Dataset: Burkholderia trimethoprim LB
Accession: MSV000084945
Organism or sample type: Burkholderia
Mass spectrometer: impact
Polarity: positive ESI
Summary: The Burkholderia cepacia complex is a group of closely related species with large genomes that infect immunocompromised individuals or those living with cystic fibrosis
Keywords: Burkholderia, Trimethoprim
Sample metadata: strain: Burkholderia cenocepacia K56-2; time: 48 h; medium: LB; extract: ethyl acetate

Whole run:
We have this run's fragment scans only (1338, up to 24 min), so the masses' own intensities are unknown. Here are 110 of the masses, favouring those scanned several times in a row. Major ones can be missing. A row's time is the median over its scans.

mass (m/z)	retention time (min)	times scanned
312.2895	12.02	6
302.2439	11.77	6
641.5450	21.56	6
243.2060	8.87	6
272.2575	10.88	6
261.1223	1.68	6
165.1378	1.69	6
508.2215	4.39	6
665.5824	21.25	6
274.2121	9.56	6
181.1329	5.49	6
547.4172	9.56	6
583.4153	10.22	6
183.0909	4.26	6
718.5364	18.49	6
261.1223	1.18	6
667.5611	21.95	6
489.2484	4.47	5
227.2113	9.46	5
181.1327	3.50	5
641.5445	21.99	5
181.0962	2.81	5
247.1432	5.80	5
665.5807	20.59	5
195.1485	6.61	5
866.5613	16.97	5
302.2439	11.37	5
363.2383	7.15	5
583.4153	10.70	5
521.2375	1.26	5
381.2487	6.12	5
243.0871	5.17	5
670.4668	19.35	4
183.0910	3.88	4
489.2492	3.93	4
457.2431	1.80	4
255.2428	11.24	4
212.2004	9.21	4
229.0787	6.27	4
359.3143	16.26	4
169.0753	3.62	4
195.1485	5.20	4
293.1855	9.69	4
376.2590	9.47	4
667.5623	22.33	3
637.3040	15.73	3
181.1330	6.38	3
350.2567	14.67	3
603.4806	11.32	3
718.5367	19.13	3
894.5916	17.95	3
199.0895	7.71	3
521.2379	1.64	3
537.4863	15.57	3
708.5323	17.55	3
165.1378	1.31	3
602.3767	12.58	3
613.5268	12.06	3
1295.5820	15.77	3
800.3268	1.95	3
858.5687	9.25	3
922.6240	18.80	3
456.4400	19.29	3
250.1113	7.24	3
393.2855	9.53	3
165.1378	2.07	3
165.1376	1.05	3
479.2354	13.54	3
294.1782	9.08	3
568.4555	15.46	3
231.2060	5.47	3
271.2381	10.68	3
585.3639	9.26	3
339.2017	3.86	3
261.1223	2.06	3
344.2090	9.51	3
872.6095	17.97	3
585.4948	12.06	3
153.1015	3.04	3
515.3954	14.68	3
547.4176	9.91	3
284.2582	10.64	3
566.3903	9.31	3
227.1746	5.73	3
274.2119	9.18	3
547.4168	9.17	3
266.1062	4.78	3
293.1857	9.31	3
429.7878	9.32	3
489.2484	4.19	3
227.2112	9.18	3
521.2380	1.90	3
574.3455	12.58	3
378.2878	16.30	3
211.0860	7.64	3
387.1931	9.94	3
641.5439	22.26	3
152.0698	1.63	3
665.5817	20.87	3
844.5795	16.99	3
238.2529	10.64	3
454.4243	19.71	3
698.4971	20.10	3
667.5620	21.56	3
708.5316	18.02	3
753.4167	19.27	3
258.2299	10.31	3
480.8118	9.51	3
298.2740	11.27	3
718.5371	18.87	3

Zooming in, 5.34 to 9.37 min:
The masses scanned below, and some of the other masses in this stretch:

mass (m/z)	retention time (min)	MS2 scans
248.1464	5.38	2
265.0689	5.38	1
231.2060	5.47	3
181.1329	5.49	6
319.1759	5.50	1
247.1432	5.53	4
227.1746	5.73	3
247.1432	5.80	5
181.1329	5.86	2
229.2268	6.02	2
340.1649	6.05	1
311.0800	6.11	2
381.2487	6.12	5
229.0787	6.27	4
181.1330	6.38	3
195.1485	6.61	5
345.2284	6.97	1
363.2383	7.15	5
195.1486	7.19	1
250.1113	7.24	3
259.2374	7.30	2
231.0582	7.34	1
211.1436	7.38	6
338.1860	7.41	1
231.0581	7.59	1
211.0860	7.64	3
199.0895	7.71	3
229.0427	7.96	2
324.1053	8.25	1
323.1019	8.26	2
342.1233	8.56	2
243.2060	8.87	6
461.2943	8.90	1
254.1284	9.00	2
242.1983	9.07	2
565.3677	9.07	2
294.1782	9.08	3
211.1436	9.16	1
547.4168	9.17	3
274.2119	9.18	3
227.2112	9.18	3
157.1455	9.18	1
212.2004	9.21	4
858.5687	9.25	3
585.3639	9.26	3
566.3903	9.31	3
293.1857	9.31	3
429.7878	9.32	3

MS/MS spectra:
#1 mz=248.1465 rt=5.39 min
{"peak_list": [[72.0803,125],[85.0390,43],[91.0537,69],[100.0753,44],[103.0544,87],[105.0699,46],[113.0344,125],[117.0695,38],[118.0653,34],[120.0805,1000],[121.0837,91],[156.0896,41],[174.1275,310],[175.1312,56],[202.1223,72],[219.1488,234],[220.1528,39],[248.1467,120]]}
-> Ion formula probably C14H19N2O2+. What was isolated is the M+1 isotope of that ion.

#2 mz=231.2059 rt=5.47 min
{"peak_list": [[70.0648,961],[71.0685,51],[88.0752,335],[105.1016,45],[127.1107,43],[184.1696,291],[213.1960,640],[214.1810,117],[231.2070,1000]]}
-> Likely formula C12H26N2O2 ([M+H]+, ion C12H27N2O2+).
Peaks:
- 231.2070 = C12H27N2O2+ (precursor)
- 214.1810 = C12H24NO2+ (loss of NH3)
- 213.1960 = C12H25N2O+ (loss of H2O)
- 184.1696 = C11H22NO+ (loss of CH5NO)
- 127.1107 = C8H15O+
- 105.1016 = C4H13N2O+
- 88.0752 = C4H10NO+
- 70.0648 = C4H8N+

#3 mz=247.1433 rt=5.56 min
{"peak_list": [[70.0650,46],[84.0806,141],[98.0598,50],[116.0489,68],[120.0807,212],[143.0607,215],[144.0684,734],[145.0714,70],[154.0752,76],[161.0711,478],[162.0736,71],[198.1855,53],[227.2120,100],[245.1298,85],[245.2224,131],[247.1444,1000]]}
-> Ion formula probably C14H19N2O2+.
Peaks:
- 247.1444 = C14H19N2O2+ (precursor)
- 161.0711 = C9H9N2O+ (loss of C5H10O)
- 144.0684 = C9H8N2+•
- 143.0607 = C9H7N2+
- 120.0807 = C8H10N+
- 116.0489 = C8H6N+
- 98.0598 = C5H8NO+
- 84.0806 = C5H10N+
- 70.0650 = C4H8N+

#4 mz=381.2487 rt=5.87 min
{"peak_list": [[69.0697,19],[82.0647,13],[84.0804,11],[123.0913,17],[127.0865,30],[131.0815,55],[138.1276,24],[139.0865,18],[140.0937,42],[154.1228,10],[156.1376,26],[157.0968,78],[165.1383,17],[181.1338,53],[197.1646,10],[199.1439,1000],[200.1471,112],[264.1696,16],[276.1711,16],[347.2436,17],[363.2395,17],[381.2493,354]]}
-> Ion formula probably C19H33N4O4+.
Peaks:
- 381.2493 = C19H33N4O4+ (precursor)
- 199.1439 = C10H19N2O2+
- 181.1338 = C10H17N2O+
- 157.0968 = C7H13N2O2+
- 131.0815 = C5H11N2O2+

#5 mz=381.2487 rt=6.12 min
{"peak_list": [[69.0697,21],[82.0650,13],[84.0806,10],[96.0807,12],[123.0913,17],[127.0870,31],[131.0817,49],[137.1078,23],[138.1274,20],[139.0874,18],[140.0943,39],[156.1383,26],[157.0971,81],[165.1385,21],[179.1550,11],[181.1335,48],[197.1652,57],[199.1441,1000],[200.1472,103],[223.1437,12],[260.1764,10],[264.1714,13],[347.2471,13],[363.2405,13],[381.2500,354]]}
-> Ion formula probably C19H33N4O4+.
Peaks:
- 381.2500 = C19H33N4O4+ (precursor)
- 199.1441 = C10H19N2O2+
- 197.1652 = C11H21N2O+
- 181.1335 = C10H17N2O+
- 157.0971 = C7H13N2O2+
- 131.0817 = C5H11N2O2+

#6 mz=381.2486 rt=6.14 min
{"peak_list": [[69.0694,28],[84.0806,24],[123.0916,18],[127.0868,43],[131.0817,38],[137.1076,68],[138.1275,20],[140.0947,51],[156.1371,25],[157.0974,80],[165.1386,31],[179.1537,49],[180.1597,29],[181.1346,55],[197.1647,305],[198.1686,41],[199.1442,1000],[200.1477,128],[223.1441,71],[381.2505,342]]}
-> Ion formula probably C19H33N4O4+.
Peaks:
- 381.2505 = C19H33N4O4+ (precursor)
- 223.1441 = C12H19N2O2+
- 199.1442 = C10H19N2O2+
- 197.1647 = C11H21N2O+
- 179.1537 = C11H19N2+
- 157.0974 = C7H13N2O2+
- 137.1076 = C8H13N2+
- 127.0868 = C6H11N2O+

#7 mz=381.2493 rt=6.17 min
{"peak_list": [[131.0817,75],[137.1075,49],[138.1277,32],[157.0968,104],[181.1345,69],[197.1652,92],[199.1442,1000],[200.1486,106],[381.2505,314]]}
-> Ion formula probably C19H33N4O4+.
Peaks:
- 381.2505 = C19H33N4O4+ (precursor)
- 199.1442 = C10H19N2O2+
- 197.1652 = C11H21N2O+
- 157.0968 = C7H13N2O2+
- 137.1075 = C8H13N2+
- 131.0817 = C5H11N2O2+

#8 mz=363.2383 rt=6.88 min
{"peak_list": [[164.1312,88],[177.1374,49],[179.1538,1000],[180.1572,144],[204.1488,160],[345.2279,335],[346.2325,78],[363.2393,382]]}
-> Ion formula probably C19H31N4O3+.
Peaks:
- 363.2393 = C19H31N4O3+ (precursor)
- 345.2279 = C19H29N4O2+ (loss of H2O)
- 204.1488 = C12H18N3+
- 179.1538 = C11H19N2+
- 177.1374 = C11H17N2+

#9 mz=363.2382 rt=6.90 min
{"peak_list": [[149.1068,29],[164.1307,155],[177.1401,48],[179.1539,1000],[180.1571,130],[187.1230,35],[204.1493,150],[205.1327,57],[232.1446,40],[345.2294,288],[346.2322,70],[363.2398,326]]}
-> Ion formula probably C19H31N4O3+.
Peaks:
- 363.2398 = C19H31N4O3+ (precursor)
- 345.2294 = C19H29N4O2+ (loss of H2O)
- 232.1446 = C13H18N3O+
- 205.1327 = C12H17N2O+
- 204.1493 = C12H18N3+
- 179.1539 = C11H19N2+
- 164.1307 = C10H16N2+•

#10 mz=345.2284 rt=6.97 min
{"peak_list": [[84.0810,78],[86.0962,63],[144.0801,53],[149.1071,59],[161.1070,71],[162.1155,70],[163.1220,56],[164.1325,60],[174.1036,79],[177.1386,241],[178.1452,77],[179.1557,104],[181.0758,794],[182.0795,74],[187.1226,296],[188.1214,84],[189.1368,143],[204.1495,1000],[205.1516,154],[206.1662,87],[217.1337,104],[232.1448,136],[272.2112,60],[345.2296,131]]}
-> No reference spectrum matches. Formula: undetermined. Small ions: 163.1220 C10H15N2+, 161.1070 C10H13N2+, 149.1071 C9H13N2+, 144.0801 C10H10N+, 86.0962 C5H12N+, 84.0810 C5H10N+.

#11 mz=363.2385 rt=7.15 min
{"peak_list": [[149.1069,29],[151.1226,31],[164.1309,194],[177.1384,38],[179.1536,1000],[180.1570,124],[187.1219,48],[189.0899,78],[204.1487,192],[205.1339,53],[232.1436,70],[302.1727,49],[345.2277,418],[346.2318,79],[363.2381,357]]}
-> Ion formula probably C19H31N4O3+.
Peaks:
- 363.2381 = C19H31N4O3+ (precursor)
- 345.2277 = C19H29N4O2+ (loss of H2O)
- 232.1436 = C13H18N3O+
- 205.1339 = C12H17N2O+
- 204.1487 = C12H18N3+
- 189.0899 = C12H13O2+
- 187.1219 = C12H15N2+
- 179.1536 = C11H19N2+
- 164.1309 = C10H16N2+•

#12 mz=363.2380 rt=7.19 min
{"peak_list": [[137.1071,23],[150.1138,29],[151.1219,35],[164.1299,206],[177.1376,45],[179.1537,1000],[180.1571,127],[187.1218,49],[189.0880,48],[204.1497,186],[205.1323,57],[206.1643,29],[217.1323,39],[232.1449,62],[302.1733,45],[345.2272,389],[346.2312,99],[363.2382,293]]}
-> Ion formula probably C19H31N4O3+.
Peaks:
- 363.2382 = C19H31N4O3+ (precursor)
- 345.2272 = C19H29N4O2+ (loss of H2O)
- 232.1449 = C13H18N3O+
- 205.1323 = C12H17N2O+
- 204.1497 = C12H18N3+
- 187.1218 = C12H15N2+
- 179.1537 = C11H19N2+
- 177.1376 = C11H17N2+
- 164.1299 = C10H16N2+•

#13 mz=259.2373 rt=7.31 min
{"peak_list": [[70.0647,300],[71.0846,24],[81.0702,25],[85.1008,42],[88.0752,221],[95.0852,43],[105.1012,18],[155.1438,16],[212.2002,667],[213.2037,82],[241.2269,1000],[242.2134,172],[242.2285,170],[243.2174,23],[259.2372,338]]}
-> Likely formula C14H30N2O2 ([M+H]+, ion C14H31N2O2+).
Peaks:
- 259.2372 = C14H31N2O2+ (precursor)
- 241.2269 = C14H29N2O+ (loss of H2O)
- 212.2002 = C13H26NO+ (loss of CH5NO)
- 95.0852 = C7H11+
- 88.0752 = C4H10NO+
- 85.1008 = C6H13+
- 70.0647 = C4H8N+

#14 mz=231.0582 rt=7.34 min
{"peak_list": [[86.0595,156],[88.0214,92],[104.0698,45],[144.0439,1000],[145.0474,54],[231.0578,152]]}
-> [M+H]+ of C12H10N2OS; best candidate, uncertain: 3-(4,5-dihydro-1,3-thiazole-2-carbonyl)-1H-indole, O=C(C1=NCCS1)c1c[nH]c2ccccc12. Likely class: Indoles and derivatives.
Peaks:
- 231.0578 = C12H11N2OS+ (precursor)
- 144.0439 = C9H6NO+ (loss of C3H5NS)
- 88.0214 = C3H6NS+
Chance of each structure for C12H10N2OS [M+H]+:
- 3-(4,5-dihydro-1,3-thiazole-2-carbonyl)-1H-indole, O=C(C1=NCCS1)c1c[nH]c2ccccc12, p=55%
- none of these, p=45%

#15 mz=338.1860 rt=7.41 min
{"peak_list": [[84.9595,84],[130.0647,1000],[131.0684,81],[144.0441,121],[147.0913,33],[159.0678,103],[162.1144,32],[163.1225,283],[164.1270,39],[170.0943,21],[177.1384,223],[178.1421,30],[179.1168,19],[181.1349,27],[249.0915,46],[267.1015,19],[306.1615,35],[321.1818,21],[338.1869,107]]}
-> Ion formula probably C20H24N3O2+.
Peaks:
- 338.1869 = C20H24N3O2+ (precursor)
- 249.0915 = C17H13O2+ (loss of C3H11N3)
- 177.1384 = C11H17N2+
- 163.1225 = C10H15N2+
- 159.0678 = C10H9NO+•
- 144.0441 = C9H6NO+
- 130.0647 = C9H8N+
Chance of each structure for C20H23N3O2 [M+H]+:
- CCC12CN3CC(C)(CN(C1)C3c1ccc(O)c3ncccc13)C2=O (in silico), p=7%
- CCC12CN3CC(C)(CN(C1)C3c1cc3ccccc3[nH]c1=O)C2=O (in silico), p=4%
- none of these, p=89%

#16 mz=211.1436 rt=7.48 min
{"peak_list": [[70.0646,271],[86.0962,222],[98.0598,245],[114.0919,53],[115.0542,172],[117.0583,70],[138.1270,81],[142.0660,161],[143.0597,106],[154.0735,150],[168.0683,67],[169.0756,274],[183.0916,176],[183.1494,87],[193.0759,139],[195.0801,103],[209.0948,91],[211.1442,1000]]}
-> Ion formula C11H19N2O2+; adduct and structure open. Likely class: Carboxylic acids and derivatives.
Peaks:
- 211.1442 = C11H19N2O2+ (precursor)
- 183.1494 = C10H19N2O+ (loss of CO)
- 154.0735 = C7H10N2O2+•
- 138.1270 = C9H16N+ (loss of C2H3NO2)
- 115.0542 = C9H7+
- 114.0919 = C6H12NO+ (loss of C5H7NO)
- 98.0598 = C5H8NO+
- 86.0962 = C5H12N+
- 70.0646 = C4H8N+

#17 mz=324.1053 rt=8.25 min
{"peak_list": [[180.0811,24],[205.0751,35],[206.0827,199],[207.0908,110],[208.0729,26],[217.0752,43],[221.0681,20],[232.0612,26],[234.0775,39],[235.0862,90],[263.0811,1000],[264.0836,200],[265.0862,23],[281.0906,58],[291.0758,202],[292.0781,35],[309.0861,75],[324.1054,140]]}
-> [M+H]+ of C18H14N2O4; best candidate, uncertain: COC(=O)c1cc2c([nH]c3ccccc32)c(-c2ccc(CO)o2)n1. What was isolated is the M+1 isotope of that ion.

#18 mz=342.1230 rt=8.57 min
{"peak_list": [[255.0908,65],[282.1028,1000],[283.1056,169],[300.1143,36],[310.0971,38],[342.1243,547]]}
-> Likely formula C21H15N3O2 ([M+H]+, ion C21H16N3O2+).
Peaks:
- 342.1243 = C21H16N3O2+ (precursor)
- 282.1028 = C19H12N3+ (loss of C2H4O2)
- 255.0908 = C18H11N2+ (loss of C3H5NO2)
Chance of each structure for C21H15N3O2 [M+H]+:
- COC(=O)c1cc2c([nH]c3ccccc32)c(-c2c[nH]c3ccccc23)n1, p=45%
- COC(=O)c1cc2c([nH]c3ccccc32)c(-c2cc3ccccc3[nH]2)n1, p=17%
- none of these, p=38%

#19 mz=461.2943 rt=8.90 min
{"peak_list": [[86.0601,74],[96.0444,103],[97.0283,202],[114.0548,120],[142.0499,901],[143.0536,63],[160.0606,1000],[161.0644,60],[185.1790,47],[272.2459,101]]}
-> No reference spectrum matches. Formula: undetermined. Small ions: 142.0499 C6H8NO3+, 114.0548 C5H8NO2+, 86.0601 C4H8NO+.

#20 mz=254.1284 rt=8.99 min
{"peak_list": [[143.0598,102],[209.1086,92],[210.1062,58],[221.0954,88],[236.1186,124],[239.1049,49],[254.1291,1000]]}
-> Likely formula C15H15N3O ([M+H]+, ion C15H16N3O+).
Peaks:
- 254.1291 = C15H16N3O+ (precursor)
- 239.1049 = C14H13N3O+•
- 236.1186 = C15H14N3+ (loss of H2O)
- 221.0954 = C14H11N3+•
- 143.0598 = C9H7N2+

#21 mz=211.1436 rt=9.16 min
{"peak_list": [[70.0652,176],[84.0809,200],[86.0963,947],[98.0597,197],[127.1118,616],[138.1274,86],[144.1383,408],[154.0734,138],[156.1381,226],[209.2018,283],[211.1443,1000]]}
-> Likely formula C11H18N2O2 ([M+H]+, ion C11H19N2O2+). Likely class: Carboxylic acids and derivatives.
Peaks:
- 211.1443 = C11H19N2O2+ (precursor)
- 156.1381 = C9H18NO+ (loss of C2HNO)
- 154.0734 = C7H10N2O2+•
- 144.1383 = C8H18NO+ (loss of C3HNO)
- 138.1274 = C9H16N+ (loss of C2H3NO2)
- 127.1118 = C8H15O+ (loss of C3H4N2O)
- 98.0597 = C5H8NO+
- 86.0963 = C5H12N+
- 84.0809 = C5H10N+
- 70.0652 = C4H8N+
Chance of each structure for C11H18N2O2 [M+H]+:
- Cyclo(proline-leucine), CC(C)CC1NC(=O)C2CCCN2C1=O, p=26%
- none of these, p=74%

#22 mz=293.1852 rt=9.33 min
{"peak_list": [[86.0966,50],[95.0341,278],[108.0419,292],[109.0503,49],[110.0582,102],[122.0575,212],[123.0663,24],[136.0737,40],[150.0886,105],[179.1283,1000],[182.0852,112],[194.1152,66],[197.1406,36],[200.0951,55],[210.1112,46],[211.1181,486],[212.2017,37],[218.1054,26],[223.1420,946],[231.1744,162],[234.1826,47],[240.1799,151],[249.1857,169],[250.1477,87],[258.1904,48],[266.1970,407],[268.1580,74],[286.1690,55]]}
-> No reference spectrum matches. Formula: undetermined. Small ions: 86.0966 C5H12N+.

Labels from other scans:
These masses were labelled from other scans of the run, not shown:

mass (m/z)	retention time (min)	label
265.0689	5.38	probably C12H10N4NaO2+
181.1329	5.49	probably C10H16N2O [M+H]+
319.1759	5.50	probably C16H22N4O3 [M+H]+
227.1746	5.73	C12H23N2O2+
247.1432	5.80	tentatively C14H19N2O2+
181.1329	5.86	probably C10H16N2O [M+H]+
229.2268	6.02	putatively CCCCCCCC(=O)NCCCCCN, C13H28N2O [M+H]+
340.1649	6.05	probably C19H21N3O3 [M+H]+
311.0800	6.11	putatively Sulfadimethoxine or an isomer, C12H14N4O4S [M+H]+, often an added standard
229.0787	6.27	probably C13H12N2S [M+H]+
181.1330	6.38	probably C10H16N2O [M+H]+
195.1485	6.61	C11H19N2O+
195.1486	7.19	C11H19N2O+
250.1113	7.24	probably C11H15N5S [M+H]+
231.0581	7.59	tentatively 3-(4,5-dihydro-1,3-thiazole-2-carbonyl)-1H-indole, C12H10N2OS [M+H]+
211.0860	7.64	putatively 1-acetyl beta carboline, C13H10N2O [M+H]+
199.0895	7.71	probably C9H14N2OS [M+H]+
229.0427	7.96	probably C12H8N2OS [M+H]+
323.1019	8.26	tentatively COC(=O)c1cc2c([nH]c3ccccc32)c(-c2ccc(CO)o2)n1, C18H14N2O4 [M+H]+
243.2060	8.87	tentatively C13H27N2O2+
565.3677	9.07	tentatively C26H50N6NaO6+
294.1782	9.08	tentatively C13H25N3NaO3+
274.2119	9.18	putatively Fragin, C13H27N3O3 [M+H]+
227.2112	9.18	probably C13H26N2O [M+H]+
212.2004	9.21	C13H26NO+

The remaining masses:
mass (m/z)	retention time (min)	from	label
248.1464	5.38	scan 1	perhaps an isotope peak of C14H19N2O2+
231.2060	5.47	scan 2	probably C12H26N2O2 [M+H]+
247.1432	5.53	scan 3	tentatively C14H19N2O2+
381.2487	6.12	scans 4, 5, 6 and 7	tentatively C19H33N4O4+
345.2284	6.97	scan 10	not assigned
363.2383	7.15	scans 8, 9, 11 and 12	tentatively C19H31N4O3+
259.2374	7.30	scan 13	probably C14H30N2O2 [M+H]+
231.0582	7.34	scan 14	tentatively 3-(4,5-dihydro-1,3-thiazole-2-carbonyl)-1H-indole, C12H10N2OS [M+H]+
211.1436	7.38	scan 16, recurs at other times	C11H19N2O2+ (perhaps background, or a peak's tail)
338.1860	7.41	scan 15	tentatively C20H24N3O2+
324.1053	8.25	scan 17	perhaps an isotope peak of C18H15N2O4+
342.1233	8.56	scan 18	probably C21H15N3O2 [M+H]+
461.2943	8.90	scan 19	not assigned
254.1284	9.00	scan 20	probably C15H15N3O [M+H]+
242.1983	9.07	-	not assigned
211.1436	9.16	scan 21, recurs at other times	probably C11H18N2O2 [M+H]+ (perhaps background, or a peak's tail)
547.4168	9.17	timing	probably [2M+H]+ of the molecule that gives 274.2119 (putatively Fragin)
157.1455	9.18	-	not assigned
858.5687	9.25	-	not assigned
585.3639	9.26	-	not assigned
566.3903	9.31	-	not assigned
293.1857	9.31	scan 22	not assigned
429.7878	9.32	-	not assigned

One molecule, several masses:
- At 9.18 min, 2 masses probably come from one molecule, putatively Fragin (C13H27N3O3): 274.2119 [M+H]+ and 547.4168 [2M+H]+.